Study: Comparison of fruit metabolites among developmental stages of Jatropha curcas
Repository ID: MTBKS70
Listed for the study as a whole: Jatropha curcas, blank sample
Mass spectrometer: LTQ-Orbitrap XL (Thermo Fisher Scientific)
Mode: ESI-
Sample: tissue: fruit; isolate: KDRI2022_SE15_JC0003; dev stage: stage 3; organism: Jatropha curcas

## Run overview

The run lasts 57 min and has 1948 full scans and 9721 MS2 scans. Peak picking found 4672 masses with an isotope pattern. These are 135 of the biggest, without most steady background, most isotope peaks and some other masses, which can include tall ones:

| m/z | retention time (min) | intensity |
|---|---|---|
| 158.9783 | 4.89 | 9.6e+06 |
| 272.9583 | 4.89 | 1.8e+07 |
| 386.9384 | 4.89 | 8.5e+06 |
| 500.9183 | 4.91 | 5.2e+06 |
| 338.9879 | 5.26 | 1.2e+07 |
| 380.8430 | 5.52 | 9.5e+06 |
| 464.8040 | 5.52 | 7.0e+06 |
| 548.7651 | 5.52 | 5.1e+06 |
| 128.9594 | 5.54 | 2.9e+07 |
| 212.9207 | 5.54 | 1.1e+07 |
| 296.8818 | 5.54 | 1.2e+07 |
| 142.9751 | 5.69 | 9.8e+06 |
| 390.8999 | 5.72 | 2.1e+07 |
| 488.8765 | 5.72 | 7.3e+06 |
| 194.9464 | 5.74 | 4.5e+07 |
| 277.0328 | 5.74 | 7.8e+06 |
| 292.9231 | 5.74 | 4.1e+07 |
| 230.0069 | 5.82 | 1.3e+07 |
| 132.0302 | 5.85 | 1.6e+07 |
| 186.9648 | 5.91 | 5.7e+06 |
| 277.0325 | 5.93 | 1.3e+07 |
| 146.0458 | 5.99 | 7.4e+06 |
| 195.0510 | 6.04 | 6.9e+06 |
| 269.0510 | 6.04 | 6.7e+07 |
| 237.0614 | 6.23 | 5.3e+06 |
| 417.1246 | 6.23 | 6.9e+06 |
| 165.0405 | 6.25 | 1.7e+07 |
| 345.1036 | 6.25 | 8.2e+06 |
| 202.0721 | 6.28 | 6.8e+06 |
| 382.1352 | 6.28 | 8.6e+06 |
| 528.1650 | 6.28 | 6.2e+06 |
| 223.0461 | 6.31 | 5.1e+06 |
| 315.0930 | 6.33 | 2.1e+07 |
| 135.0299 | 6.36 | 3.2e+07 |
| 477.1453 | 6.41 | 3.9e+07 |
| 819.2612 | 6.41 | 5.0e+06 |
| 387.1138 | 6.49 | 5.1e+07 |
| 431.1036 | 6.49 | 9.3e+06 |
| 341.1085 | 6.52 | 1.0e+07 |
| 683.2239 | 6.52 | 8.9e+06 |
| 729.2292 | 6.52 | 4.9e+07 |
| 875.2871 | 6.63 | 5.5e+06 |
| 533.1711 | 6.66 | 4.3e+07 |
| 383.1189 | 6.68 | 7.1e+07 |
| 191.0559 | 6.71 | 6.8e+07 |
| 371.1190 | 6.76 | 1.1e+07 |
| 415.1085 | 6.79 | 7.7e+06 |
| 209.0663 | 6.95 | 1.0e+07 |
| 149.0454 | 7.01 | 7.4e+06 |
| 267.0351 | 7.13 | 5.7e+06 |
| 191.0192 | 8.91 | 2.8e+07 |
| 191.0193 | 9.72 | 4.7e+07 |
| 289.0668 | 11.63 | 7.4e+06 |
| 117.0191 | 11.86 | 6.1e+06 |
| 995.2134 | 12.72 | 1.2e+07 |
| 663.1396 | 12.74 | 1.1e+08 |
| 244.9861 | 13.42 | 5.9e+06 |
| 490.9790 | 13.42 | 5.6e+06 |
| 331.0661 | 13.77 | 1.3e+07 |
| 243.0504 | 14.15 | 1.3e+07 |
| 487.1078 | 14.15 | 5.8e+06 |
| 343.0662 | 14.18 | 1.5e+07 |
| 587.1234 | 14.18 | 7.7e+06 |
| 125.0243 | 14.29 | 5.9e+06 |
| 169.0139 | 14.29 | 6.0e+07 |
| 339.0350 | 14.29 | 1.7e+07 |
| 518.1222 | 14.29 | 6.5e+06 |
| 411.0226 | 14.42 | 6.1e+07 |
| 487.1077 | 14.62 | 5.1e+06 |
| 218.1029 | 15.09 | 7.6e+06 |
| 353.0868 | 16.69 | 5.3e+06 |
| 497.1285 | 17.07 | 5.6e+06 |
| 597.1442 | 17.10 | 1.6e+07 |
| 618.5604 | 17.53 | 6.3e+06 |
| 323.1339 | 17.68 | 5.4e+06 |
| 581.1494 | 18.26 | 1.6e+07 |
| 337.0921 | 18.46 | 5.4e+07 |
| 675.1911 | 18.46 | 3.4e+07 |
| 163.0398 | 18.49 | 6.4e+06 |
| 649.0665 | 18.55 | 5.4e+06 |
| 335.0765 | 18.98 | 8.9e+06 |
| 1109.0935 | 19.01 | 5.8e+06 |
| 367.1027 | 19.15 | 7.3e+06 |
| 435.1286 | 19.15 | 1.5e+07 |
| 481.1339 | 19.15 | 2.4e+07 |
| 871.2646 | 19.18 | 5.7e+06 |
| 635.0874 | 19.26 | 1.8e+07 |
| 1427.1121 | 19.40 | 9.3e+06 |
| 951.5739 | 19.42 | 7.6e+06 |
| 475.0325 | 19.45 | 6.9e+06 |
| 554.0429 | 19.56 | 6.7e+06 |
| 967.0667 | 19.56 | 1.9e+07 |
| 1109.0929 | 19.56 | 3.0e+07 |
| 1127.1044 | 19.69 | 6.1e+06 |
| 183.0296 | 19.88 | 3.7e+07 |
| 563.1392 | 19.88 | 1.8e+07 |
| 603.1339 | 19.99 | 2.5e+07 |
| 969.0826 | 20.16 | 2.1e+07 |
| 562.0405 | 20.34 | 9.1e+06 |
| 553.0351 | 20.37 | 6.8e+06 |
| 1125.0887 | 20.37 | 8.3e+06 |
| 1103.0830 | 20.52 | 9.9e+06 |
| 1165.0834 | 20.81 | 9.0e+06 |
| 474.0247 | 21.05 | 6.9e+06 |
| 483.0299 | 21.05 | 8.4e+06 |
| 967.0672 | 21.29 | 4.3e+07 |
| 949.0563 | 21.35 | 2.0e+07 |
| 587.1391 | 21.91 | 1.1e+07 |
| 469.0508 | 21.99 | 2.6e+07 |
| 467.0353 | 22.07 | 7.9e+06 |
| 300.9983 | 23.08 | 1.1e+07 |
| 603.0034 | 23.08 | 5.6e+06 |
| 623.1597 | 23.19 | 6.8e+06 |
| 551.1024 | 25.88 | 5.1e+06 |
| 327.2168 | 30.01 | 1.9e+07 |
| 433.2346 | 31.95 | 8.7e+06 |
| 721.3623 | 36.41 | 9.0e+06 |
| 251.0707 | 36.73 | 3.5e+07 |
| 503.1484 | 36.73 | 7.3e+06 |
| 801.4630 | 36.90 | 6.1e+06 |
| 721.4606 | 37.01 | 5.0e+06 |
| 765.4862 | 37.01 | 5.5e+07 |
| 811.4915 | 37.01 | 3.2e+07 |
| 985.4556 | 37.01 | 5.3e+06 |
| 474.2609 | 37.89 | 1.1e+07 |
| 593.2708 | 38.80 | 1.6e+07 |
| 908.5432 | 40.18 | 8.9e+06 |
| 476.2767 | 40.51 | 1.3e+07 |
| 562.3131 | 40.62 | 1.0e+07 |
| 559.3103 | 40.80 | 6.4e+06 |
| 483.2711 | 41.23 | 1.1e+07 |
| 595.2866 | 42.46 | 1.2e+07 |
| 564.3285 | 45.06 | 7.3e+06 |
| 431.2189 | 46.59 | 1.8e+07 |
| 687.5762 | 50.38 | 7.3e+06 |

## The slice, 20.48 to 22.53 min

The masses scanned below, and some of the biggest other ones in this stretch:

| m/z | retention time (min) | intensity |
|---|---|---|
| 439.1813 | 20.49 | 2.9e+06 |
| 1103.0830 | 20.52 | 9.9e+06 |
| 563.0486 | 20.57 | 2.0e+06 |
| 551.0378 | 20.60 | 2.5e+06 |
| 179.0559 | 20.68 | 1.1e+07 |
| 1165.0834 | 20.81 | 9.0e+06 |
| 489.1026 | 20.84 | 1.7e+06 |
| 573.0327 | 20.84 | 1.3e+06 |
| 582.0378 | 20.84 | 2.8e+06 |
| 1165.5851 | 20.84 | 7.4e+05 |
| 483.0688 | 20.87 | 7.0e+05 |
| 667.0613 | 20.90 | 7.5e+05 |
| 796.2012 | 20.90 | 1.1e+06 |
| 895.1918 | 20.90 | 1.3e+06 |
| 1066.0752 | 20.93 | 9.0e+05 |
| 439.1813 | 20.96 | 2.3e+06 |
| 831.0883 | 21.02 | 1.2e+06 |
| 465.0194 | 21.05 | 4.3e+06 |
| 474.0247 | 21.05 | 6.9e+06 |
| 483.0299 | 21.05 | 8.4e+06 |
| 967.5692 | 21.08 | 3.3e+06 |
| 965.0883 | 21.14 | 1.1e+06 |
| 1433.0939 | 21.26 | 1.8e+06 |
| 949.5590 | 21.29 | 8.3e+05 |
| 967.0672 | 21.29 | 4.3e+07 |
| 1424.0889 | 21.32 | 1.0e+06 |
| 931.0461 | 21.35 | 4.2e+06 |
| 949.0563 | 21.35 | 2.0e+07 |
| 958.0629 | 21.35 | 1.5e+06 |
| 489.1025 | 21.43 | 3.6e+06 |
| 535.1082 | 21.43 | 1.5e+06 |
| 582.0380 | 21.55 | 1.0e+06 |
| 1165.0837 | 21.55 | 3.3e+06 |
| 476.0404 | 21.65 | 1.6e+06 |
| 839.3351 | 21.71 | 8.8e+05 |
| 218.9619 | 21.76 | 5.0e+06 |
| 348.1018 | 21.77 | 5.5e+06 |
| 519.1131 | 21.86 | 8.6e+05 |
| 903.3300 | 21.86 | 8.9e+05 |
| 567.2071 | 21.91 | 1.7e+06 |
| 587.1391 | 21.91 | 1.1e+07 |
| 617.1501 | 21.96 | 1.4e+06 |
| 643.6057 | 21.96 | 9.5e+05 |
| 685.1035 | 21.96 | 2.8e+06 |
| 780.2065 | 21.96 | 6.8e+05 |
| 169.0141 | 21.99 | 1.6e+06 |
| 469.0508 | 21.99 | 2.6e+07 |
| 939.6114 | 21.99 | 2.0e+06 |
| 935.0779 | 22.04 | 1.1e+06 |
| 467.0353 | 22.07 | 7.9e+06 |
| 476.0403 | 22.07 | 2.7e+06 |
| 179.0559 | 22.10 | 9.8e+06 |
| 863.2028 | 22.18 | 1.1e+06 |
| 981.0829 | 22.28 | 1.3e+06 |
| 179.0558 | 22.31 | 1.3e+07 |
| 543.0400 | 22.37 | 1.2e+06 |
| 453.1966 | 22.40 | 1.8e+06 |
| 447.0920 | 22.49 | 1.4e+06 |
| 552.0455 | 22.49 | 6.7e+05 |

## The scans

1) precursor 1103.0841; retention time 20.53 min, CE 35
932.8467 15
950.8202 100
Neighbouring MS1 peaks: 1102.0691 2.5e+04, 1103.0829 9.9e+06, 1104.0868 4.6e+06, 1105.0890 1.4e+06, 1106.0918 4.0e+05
Tentative composition C48H31O31-. A better scan would help confirm this. Some main peaks are unassigned, so the spectrum may be mixed.

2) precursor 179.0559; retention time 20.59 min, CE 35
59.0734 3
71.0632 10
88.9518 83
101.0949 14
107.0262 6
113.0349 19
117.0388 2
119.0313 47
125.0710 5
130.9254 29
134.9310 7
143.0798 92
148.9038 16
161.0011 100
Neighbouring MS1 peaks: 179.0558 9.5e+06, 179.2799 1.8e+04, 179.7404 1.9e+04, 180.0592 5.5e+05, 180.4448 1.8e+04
Tentative composition C6H11O6-. A better scan would help confirm this. Some main peaks are unassigned, so the spectrum may be mixed.

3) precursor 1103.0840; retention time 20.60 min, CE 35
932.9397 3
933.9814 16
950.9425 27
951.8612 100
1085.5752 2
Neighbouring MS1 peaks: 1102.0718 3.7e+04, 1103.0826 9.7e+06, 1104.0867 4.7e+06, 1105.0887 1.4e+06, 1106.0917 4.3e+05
Tentative composition C48H31O31-. A better scan would help confirm this. Some main peaks are unassigned, so the spectrum may be mixed.

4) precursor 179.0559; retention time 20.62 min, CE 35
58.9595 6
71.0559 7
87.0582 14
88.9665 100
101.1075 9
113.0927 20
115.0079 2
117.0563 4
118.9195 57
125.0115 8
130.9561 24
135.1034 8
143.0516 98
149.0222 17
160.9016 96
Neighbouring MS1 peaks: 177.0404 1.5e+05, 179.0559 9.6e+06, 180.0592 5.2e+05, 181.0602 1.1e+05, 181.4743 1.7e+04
Tentative composition C6H11O6-. A better scan would help confirm this. Some main peaks are unassigned, so the spectrum may be mixed.

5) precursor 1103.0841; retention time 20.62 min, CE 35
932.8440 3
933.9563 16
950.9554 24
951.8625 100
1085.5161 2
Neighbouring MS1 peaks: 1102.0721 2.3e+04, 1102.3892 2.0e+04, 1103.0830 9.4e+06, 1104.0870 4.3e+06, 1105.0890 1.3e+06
Tentative composition C48H31O31-. A better scan would help confirm this. Some main peaks are unassigned, so the spectrum may be mixed.

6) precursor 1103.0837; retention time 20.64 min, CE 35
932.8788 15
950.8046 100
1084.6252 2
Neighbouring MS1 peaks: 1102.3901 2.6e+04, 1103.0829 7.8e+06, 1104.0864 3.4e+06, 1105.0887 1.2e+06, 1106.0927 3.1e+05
Tentative composition C48H31O31-. A better scan would help confirm this. Some main peaks are unassigned, so the spectrum may be mixed.

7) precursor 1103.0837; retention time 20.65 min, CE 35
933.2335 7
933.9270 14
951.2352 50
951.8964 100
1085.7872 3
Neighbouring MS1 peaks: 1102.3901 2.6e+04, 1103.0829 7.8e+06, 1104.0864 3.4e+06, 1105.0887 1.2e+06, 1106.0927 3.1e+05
Tentative composition C48H31O31-. A better scan would help confirm this. Some main peaks are unassigned, so the spectrum may be mixed.

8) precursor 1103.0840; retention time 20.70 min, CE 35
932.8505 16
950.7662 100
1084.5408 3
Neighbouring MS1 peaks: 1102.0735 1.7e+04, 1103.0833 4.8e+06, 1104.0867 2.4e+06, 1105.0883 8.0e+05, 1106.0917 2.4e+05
Tentative composition C48H31O31-. A better scan would help confirm this. Some main peaks are unassigned, so the spectrum may be mixed.

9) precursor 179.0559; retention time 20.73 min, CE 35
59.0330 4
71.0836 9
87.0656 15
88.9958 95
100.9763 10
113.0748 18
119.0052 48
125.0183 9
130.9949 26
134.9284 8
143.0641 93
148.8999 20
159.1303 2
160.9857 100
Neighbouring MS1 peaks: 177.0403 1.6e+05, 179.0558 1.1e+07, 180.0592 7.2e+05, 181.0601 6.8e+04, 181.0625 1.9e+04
Tentative composition C6H11O6-. A better scan would help confirm this. Some main peaks are unassigned, so the spectrum may be mixed.

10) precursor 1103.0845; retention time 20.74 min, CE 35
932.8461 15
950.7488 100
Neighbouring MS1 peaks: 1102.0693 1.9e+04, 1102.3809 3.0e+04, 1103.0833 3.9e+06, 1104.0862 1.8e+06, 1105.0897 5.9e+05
Tentative composition C48H31O31-. A better scan would help confirm this. Some main peaks are unassigned, so the spectrum may be mixed.

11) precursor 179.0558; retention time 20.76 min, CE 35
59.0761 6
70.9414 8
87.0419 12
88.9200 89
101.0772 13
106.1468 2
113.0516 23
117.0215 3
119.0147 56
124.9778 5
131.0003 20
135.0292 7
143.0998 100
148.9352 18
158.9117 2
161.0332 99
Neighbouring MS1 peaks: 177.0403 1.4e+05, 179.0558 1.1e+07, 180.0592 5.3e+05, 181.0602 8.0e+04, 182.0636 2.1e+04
Tentative composition C6H11O6-. A better scan would help confirm this. Some main peaks are unassigned, so the spectrum may be mixed.

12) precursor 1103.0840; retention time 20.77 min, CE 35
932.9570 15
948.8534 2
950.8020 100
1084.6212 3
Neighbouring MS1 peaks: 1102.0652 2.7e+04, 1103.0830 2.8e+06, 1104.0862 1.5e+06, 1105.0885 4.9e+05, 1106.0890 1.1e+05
Tentative composition C48H31O31-. A better scan would help confirm this. Some main peaks are unassigned, so the spectrum may be mixed.

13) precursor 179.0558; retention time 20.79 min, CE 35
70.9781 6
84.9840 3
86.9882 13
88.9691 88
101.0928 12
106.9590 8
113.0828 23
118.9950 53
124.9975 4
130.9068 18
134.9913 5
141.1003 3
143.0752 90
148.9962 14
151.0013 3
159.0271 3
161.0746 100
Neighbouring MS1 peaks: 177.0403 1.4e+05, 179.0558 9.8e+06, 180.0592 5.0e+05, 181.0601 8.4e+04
Tentative composition C6H11O6-. A better scan would help confirm this. Some main peaks are unassigned, so the spectrum may be mixed.

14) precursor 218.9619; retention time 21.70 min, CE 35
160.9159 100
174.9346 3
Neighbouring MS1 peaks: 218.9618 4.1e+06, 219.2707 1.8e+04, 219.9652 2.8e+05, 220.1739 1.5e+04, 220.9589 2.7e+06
Tentative composition C8H5Cl2O3-. A better scan would help confirm this. Some main peaks are unassigned, so the spectrum may be mixed.

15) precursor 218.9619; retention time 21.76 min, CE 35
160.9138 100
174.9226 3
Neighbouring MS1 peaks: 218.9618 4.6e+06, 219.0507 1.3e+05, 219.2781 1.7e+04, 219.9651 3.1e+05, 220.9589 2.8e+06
Tentative composition C8H5Cl2O3-. A better scan would help confirm this. Some main peaks are unassigned, so the spectrum may be mixed.

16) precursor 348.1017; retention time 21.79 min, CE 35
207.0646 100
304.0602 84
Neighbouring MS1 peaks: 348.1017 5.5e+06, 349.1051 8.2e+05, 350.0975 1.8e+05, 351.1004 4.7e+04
Tentatively Ampicillin, CC1(C)SC2C(NC(=O)C(N)c3ccccc3)C(=O)N2C1C(=O)O or a related isomer (C16H19N3O4S, [M-H]-).
Chance of each structure for C16H19N3O4S [M-H]-:
  Ampicillin, CC1(C)SC2C(NC(=O)C(N)c3ccccc3)C(=O)N2C1C(=O)O: 36%
  Penicillin T, CC1(C)SC2C(NC(=O)Cc3ccc(N)cc3)C(=O)N2C1C(=O)O: 3%
  other: 61%

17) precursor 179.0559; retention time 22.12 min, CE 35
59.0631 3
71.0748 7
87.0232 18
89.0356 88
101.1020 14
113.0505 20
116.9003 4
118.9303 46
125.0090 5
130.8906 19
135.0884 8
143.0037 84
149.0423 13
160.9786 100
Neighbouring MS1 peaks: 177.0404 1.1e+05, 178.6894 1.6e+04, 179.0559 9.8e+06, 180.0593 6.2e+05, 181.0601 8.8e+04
Tentative composition C6H11O6-. Another ion of the same compound would help confirm this. Some main peaks are unassigned, so the spectrum may be mixed.

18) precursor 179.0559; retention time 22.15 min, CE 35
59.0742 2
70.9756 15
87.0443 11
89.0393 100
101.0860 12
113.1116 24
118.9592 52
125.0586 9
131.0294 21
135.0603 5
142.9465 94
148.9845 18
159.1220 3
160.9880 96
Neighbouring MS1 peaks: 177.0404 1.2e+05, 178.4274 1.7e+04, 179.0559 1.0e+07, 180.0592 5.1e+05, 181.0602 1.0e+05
Tentative composition C6H11O6-. Another ion of the same compound would help confirm this. Some main peaks are unassigned, so the spectrum may be mixed.

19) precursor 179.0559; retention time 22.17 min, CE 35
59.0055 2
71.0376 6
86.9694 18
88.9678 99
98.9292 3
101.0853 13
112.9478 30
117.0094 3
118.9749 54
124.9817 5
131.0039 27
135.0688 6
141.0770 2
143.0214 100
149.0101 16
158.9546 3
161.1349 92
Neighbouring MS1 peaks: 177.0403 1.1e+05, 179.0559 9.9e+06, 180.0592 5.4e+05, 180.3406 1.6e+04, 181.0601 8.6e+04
Tentative composition C6H11O6-. Another ion of the same compound would help confirm this. Some main peaks are unassigned, so the spectrum may be mixed.

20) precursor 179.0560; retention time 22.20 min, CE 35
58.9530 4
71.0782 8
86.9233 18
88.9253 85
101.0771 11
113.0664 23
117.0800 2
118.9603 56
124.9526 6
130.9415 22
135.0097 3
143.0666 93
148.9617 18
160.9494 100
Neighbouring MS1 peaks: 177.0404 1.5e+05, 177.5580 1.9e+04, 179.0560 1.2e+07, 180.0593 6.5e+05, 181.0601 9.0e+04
Tentative composition C6H11O6-. Another ion of the same compound would help confirm this. Some main peaks are unassigned, so the spectrum may be mixed.

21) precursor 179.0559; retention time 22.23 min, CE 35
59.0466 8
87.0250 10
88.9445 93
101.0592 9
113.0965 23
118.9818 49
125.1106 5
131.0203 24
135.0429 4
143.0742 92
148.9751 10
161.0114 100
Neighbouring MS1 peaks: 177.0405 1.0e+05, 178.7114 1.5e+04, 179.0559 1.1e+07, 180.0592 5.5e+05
Tentative composition C6H11O6-. Another ion of the same compound would help confirm this. Some main peaks are unassigned, so the spectrum may be mixed.

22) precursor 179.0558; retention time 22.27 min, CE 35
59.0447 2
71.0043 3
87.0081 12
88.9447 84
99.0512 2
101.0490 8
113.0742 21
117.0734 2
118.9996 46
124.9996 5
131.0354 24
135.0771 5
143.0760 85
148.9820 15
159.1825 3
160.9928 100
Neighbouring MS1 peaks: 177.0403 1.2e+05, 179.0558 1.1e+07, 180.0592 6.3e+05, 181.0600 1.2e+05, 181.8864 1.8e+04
Tentative composition C6H11O6-. Another ion of the same compound would help confirm this. Some main peaks are unassigned, so the spectrum may be mixed.

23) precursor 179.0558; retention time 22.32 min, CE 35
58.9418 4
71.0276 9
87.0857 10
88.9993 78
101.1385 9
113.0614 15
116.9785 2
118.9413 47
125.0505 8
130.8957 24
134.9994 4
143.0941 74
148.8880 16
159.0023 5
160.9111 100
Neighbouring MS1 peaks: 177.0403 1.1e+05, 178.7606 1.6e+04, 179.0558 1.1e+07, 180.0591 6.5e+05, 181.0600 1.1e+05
Tentative composition C6H11O6-. Another ion of the same compound would help confirm this. Some main peaks are unassigned, so the spectrum may be mixed.

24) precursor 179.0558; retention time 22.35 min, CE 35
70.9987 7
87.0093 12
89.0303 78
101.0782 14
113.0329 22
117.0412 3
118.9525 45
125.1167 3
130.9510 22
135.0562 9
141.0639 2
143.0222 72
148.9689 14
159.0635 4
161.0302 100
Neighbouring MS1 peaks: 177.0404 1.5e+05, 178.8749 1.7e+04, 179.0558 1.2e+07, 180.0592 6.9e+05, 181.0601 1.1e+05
Tentative composition C6H11O6-. Another ion of the same compound would help confirm this. Some main peaks are unassigned, so the spectrum may be mixed.

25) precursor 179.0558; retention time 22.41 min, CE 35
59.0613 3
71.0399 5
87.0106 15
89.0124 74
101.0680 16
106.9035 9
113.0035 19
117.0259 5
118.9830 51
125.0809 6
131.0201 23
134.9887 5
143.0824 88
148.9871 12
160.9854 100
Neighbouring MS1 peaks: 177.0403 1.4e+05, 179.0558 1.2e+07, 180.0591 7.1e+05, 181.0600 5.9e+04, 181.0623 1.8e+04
Tentative composition C6H11O6-. Another ion of the same compound would help confirm this. Some main peaks are unassigned, so the spectrum may be mixed.

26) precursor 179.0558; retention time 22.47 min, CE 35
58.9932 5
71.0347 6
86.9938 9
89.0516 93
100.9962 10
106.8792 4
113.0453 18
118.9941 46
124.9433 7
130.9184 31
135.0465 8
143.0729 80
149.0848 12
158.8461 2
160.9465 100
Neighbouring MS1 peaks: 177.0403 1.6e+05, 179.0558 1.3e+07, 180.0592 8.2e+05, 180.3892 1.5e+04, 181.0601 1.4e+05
Tentative composition C6H11O6-. Another ion of the same compound would help confirm this. Some main peaks are unassigned, so the spectrum may be mixed.

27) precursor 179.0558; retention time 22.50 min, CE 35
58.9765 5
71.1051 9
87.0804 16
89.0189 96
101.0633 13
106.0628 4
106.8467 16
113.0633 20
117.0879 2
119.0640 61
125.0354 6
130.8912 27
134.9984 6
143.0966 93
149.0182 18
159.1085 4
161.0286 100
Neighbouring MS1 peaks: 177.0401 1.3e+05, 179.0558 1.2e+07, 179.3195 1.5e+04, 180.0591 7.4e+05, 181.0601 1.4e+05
Tentative composition C6H11O6-. Another ion of the same compound would help confirm this. Some main peaks are unassigned, so the spectrum may be mixed.

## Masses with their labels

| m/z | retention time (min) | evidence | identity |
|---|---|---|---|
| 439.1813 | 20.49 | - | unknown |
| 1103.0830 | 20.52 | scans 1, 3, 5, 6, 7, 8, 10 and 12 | tentatively C48H31O31- (the spectrum may be mixed) |
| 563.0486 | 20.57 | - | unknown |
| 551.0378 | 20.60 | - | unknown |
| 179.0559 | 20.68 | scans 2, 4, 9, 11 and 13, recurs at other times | tentatively C6H11O6- (the spectrum may be mixed) (perhaps background, or a peak's tail) |
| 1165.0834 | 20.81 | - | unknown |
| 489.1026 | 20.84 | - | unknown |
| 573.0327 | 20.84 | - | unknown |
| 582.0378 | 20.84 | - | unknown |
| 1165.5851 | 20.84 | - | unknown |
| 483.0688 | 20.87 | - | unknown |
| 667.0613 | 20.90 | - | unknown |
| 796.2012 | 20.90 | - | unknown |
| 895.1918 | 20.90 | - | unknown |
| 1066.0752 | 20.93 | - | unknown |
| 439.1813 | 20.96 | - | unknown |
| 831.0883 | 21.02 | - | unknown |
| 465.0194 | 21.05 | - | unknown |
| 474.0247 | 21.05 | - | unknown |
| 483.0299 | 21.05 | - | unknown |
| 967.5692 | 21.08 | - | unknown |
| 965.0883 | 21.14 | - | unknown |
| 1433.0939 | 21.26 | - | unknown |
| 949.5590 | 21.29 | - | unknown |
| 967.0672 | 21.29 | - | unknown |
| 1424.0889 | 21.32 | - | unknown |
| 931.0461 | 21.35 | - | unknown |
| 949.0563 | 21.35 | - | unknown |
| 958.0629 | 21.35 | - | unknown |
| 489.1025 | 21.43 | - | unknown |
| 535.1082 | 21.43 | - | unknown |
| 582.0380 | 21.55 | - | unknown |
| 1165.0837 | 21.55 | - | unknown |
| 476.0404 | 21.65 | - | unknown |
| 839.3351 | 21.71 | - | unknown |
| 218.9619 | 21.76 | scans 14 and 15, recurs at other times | tentatively C8H5Cl2O3- (the spectrum may be mixed) (perhaps background, or a peak's tail) |
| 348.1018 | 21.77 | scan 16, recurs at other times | tentatively Ampicillin or an isomer, C16H19N3O4S [M-H]- (perhaps background, or a peak's tail) |
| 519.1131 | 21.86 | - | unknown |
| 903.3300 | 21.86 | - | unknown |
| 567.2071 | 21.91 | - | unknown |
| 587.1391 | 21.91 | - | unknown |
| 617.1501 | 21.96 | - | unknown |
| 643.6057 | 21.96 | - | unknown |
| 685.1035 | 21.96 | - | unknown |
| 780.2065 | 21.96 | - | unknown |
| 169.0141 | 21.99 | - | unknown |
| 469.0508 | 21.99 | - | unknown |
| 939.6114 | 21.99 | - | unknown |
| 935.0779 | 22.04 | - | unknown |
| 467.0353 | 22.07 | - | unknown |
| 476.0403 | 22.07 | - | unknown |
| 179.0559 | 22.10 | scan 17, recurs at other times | tentatively C6H11O6- (the spectrum may be mixed) (perhaps background, or a peak's tail) |
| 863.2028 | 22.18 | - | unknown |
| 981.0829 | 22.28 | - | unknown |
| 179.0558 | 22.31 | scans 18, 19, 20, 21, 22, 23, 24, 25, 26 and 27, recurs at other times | tentatively C6H11O6- (the spectrum may be mixed) (perhaps background, or a peak's tail) |
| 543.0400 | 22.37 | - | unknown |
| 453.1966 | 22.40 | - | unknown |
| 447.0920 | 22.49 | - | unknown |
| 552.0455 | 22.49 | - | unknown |